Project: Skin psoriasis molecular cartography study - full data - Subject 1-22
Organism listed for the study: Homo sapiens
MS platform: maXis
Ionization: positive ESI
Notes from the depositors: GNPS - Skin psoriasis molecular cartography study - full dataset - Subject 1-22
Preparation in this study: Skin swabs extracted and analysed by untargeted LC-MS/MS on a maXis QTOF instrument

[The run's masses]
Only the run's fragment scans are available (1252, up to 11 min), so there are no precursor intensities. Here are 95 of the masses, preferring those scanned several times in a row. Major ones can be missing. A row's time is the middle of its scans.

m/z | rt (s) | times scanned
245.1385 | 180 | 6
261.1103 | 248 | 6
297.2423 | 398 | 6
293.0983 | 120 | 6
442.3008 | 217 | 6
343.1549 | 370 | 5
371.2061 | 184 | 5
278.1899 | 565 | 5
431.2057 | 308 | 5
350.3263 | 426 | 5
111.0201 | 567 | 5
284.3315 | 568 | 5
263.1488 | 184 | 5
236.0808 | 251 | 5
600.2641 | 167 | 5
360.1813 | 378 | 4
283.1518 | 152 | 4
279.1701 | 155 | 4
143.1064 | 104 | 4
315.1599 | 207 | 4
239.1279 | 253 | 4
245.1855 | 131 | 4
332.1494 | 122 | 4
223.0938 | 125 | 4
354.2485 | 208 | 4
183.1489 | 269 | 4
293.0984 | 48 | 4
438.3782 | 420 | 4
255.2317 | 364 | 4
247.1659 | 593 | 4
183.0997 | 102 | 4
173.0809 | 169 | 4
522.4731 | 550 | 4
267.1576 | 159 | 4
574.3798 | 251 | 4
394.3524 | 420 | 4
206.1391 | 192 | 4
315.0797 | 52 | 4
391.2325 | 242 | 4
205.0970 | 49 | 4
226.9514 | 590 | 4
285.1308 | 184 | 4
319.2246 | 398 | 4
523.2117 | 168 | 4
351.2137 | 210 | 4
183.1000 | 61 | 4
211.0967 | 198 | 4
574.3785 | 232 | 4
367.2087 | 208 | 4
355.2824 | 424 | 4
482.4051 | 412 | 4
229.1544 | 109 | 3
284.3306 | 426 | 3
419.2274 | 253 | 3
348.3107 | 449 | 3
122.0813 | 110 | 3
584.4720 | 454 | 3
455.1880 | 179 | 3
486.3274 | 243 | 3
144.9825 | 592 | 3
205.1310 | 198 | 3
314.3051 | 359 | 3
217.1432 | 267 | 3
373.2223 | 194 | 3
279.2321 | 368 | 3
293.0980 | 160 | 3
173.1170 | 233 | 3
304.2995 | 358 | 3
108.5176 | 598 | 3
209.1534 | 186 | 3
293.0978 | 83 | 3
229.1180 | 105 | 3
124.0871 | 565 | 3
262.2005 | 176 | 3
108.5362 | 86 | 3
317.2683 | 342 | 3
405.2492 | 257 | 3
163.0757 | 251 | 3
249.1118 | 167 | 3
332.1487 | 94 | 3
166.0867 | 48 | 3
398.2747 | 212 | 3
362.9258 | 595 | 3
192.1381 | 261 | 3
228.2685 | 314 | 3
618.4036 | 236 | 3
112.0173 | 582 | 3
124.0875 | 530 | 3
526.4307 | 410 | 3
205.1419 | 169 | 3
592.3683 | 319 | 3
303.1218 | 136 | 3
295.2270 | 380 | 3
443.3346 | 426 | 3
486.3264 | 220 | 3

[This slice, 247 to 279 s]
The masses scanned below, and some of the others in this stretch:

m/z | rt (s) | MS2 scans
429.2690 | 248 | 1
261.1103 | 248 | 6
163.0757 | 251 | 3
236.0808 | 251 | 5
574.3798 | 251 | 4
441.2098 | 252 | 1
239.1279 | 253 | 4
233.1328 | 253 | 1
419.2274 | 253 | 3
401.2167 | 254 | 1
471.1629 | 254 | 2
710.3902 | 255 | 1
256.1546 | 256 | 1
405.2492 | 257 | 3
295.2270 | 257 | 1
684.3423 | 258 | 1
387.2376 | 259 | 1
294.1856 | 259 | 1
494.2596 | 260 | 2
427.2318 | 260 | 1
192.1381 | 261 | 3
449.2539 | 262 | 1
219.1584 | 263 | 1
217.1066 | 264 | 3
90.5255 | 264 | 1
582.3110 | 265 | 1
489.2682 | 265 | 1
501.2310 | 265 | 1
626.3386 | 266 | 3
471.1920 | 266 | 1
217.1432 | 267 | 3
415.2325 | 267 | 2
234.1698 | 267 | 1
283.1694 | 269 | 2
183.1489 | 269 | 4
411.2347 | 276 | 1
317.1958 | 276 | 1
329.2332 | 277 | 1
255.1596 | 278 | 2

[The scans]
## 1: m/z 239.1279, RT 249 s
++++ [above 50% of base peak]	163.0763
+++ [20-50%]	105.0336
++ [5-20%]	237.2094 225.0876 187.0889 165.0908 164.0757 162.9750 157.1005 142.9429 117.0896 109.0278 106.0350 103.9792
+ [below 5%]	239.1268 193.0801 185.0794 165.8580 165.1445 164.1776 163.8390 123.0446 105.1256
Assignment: C13H19O4+; most likely C13H18O4 as [M+H]+. No structure assigned. (p = 0.93). Class: Benzene and substituted derivatives. A better scan would help confirm this.
Structure candidates for C13H18O4 [M+H]+, most likely first:
  17% 1-(2-hydroxypropoxy)propan-2-yl benzoate, CC(O)COCC(C)OC(=O)c1ccccc1
  8% 1-(1-hydroxypropan-2-yloxy)propan-2-yl benzoate, CC(CO)OCC(C)OC(=O)c1ccccc1
  8% 2-(2-hydroxypropoxy)propyl benzoate, CC(O)COC(C)COC(=O)c1ccccc1
  5% 3-(3-hydroxypropoxy)propyl benzoate, O=C(OCCCOCCCO)c1ccccc1
  4% 2-(1-hydroxypropan-2-yloxy)propyl benzoate, CC(CO)OC(C)COC(=O)c1ccccc1
  58% something else

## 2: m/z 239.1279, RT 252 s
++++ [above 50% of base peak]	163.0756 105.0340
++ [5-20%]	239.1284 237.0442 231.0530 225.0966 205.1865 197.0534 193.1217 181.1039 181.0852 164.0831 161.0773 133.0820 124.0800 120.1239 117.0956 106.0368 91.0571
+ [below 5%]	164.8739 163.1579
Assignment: C13H19O4+; most likely C13H18O4 as [M+H]+. No structure assigned. (p = 0.93). Class: Benzene and substituted derivatives. A better scan would help confirm this.
Structure candidates for C13H18O4 [M+H]+, most likely first:
  17% 1-(2-hydroxypropoxy)propan-2-yl benzoate, CC(O)COCC(C)OC(=O)c1ccccc1
  8% 1-(1-hydroxypropan-2-yloxy)propan-2-yl benzoate, CC(CO)OCC(C)OC(=O)c1ccccc1
  8% 2-(2-hydroxypropoxy)propyl benzoate, CC(O)COC(C)COC(=O)c1ccccc1
  5% 3-(3-hydroxypropoxy)propyl benzoate, O=C(OCCCOCCCO)c1ccccc1
  4% 2-(1-hydroxypropan-2-yloxy)propyl benzoate, CC(CO)OC(C)COC(=O)c1ccccc1
  58% something else

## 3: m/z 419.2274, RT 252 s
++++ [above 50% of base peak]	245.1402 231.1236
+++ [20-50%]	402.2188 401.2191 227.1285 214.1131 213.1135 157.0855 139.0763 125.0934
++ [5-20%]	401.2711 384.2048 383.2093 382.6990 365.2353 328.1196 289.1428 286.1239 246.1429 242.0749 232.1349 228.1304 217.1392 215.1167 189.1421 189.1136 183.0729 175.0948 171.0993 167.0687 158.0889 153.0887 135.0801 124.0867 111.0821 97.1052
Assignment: Neutral losses: H2O to 401.2191. Ion formula C20H35O9+; adduct and structure open. A better scan would help confirm this.

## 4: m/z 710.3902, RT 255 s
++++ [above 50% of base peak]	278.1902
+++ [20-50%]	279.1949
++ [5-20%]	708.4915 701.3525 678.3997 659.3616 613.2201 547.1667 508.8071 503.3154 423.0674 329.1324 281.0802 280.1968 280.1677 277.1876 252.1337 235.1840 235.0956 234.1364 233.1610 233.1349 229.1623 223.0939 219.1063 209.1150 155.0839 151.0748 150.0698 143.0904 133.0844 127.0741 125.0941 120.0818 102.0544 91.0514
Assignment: Low-mass fragments fit 120.0818 C8H10N+, 102.0544 C4H8NO2+. No confident formula. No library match.

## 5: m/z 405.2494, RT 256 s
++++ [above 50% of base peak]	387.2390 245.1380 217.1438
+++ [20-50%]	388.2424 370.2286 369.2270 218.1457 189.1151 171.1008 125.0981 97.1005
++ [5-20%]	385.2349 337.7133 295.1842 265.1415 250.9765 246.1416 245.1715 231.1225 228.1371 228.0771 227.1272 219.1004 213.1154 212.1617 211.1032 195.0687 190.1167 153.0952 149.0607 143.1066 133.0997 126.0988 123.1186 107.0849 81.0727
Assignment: Neutral losses: H2O to 387.2390, 2 H2O to 369.2270. Ion formula probably C20H37O8+.

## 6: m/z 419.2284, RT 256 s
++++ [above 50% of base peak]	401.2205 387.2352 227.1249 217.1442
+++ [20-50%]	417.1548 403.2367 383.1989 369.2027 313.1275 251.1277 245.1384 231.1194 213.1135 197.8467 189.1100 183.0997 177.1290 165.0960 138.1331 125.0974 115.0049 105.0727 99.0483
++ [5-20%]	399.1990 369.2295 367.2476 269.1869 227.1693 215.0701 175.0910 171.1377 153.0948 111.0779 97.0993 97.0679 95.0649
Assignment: Ion formula probably C20H35O9+. A better scan would help confirm this.

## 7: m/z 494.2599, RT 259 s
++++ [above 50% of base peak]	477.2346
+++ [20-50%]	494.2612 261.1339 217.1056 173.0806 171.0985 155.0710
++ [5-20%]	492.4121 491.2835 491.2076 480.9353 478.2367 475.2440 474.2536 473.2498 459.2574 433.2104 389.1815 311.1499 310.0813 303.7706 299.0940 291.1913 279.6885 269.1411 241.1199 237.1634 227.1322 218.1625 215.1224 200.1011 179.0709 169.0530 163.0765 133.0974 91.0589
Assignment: Neutral losses: NH3 to 477.2346. C22H40NO11+; most likely C22H36O11 as [M+NH4]+. No structure assigned. (p = 0.91) Class: Carboxylic acids and derivatives. A better scan would help confirm this.

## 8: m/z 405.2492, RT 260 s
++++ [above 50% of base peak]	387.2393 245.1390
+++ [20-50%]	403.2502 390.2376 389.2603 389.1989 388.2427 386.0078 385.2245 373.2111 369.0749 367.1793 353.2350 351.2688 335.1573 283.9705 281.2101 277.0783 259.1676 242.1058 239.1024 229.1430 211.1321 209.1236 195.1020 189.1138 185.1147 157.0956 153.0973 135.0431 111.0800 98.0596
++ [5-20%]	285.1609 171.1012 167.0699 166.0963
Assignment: Neutral losses: H2O to 387.2393. Ion formula C20H37O8+; adduct and structure open. A better scan would help confirm this. Some main peaks are unassigned, so the spectrum may be mixed.

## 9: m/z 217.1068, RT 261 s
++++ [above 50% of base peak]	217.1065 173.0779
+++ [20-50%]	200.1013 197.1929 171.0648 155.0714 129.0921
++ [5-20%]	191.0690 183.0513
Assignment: Neutral losses: C2H6O to 171.0648. Ion formula probably C10H17O5+. Possibly formed in the source.

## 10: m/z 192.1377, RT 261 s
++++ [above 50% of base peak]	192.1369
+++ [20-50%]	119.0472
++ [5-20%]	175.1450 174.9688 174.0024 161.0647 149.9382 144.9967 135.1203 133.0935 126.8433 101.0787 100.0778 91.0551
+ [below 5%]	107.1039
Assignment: Ion formula C12H18NO+; adduct and structure open.

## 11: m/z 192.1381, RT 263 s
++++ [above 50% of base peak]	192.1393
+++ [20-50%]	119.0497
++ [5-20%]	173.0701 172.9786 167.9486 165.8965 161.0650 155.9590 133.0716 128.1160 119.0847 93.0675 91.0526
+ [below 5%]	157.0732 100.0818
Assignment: Ion formula C12H18NO+; adduct and structure open.

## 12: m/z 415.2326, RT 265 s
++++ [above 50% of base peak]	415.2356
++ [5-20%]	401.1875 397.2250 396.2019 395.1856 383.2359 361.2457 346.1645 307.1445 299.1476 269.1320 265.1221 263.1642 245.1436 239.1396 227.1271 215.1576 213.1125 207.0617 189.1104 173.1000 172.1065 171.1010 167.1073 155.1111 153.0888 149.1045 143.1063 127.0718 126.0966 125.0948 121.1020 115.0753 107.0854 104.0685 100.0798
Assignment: Ion formula C21H35O8+; adduct and structure open. A better scan would help confirm this.

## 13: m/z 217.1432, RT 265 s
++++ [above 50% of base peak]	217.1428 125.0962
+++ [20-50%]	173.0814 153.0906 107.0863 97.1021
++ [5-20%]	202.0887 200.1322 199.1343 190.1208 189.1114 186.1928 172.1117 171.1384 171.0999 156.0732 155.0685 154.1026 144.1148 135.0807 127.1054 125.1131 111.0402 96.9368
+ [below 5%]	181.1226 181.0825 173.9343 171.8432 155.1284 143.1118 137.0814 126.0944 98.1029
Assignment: Neutral losses: C2H4 to 189.1114, CH2O2 to 171.1384. Assigned product ions: 125.0962 C8H13O+, 97.1021 C7H13+. C11H21O4+; most likely C11H20O4 as [M+H]+. No structure assigned. (p = 0.81).
Structure candidates for C11H20O4 [M+H]+, most likely first:
  18% azelaic acid monoethyl ester, CCOC(=O)CCCCCCCC(=O)O
  82% something else

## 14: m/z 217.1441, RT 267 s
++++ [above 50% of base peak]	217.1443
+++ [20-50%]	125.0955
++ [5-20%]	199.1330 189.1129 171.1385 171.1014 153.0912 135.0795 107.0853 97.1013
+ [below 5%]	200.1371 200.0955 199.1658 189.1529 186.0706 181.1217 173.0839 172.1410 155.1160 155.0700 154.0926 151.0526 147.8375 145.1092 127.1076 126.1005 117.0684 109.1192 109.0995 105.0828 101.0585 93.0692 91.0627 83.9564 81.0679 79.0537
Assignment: Assigned ions: 153.0912 C9H13O2+, 125.0955 C8H13O+, 97.1013 C7H13+. Ion formula C11H21O4+; adduct and structure open. (p = 1.00)

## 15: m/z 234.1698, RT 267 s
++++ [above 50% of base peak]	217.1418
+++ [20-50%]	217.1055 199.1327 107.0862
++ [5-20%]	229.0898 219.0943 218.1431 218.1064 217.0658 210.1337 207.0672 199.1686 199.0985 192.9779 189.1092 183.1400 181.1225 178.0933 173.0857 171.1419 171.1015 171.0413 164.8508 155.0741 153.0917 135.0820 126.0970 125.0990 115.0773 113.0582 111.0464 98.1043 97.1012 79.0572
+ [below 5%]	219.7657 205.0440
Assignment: Appears at about the same time as scan 13, and together they fit one molecule, C11H20O4, as [M+H]+ there and [M+NH4]+ here. So this ion is probably C11H24NO4+.

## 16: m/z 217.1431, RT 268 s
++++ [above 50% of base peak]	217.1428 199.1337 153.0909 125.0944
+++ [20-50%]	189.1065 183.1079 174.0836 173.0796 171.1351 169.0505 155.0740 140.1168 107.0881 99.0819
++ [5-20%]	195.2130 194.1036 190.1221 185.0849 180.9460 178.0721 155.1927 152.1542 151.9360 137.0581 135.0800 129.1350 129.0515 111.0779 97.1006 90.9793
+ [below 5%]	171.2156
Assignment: Neutral losses: H2O to 199.1337. Fragment formulas: 199.1337 C11H19O3+, 173.0796 C8H13O4+, 153.0909 C9H13O2+. C11H21O4+; most likely C11H20O4 as [M+H]+. No structure assigned.

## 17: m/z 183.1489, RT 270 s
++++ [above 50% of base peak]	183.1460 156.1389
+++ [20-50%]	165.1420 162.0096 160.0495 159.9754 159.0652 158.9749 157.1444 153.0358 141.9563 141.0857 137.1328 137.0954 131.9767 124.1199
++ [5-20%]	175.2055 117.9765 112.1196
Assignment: Neutral losses: HCN to 156.1389. Low-mass fragments fit 156.1389 C9H18NO+, 137.1328 C10H17+. No confident formula. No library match.

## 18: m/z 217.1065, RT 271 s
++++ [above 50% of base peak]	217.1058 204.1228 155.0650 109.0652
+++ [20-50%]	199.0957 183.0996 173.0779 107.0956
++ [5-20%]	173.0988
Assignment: Neutral losses: H2O to 199.0957. Ion formula probably C10H17O5+. This ion alone may not settle the call. Some main peaks are unassigned, so the spectrum may be mixed.

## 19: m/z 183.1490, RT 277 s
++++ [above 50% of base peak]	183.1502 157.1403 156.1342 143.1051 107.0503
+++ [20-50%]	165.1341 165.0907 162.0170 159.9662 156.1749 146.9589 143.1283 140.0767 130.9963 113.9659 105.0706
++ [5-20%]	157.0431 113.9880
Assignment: Ion formula probably C10H19N2O+. The call may need more than this one scan. Some main peaks are unassigned, so the spectrum may be mixed.

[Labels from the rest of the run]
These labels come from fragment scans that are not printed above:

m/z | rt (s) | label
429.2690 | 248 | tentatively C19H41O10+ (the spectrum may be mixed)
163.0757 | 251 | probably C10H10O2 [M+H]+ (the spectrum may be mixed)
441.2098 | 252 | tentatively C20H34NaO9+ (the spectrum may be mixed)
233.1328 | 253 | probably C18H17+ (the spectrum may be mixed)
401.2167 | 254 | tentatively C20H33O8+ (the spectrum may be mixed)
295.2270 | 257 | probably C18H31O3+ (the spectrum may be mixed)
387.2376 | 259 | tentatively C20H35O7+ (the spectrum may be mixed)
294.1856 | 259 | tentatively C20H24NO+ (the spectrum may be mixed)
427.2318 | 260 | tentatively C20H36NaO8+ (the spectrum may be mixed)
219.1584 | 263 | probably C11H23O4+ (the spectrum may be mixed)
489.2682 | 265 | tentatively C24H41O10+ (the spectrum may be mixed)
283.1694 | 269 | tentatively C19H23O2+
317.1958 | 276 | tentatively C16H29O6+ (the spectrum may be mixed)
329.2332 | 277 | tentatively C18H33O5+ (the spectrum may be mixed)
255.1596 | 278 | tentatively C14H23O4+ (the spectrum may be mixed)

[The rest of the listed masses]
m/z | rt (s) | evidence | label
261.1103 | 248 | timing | probably [M+Na]+ of the molecule that gives 239.1279 (C13H18O4)
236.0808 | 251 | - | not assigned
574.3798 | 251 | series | likely an ethoxylated polymer, in a series 44.026 Da apart in neutral mass
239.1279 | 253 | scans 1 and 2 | probably C13H18O4 [M+H]+
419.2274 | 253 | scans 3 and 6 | probably C20H35O9+
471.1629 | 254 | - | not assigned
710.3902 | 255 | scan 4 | not assigned
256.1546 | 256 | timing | probably [M+NH4]+ of the molecule that gives 239.1279 (C13H18O4)
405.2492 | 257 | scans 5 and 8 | tentatively C20H37O8+
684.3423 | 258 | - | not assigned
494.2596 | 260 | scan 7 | probably C22H36O11 [M+NH4]+
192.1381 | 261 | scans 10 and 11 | probably C12H18NO+
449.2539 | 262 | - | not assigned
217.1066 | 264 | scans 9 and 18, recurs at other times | tentatively C10H17O5+ (perhaps background, or a peak's tail)
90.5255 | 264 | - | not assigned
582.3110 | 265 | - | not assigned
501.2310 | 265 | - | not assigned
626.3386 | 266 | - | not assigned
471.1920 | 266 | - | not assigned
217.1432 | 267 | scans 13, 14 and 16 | probably C11H20O4 [M+H]+
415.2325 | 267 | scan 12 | probably C21H35O8+
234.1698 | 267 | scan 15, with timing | probably [M+NH4]+ of the molecule that gives 217.1432 (C11H20O4)
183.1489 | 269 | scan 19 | tentatively C10H19N2O+ (the spectrum may be mixed)
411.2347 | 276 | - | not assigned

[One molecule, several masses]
- At 253 s, 3 masses probably come from one molecule, C13H18O4: 239.1279 [M+H]+, 261.1103 [M+Na]+ and 256.1546 [M+NH4]+.
- At 267 s, 2 masses probably come from one molecule, C11H20O4: 217.1432 [M+H]+ and 234.1698 [M+NH4]+.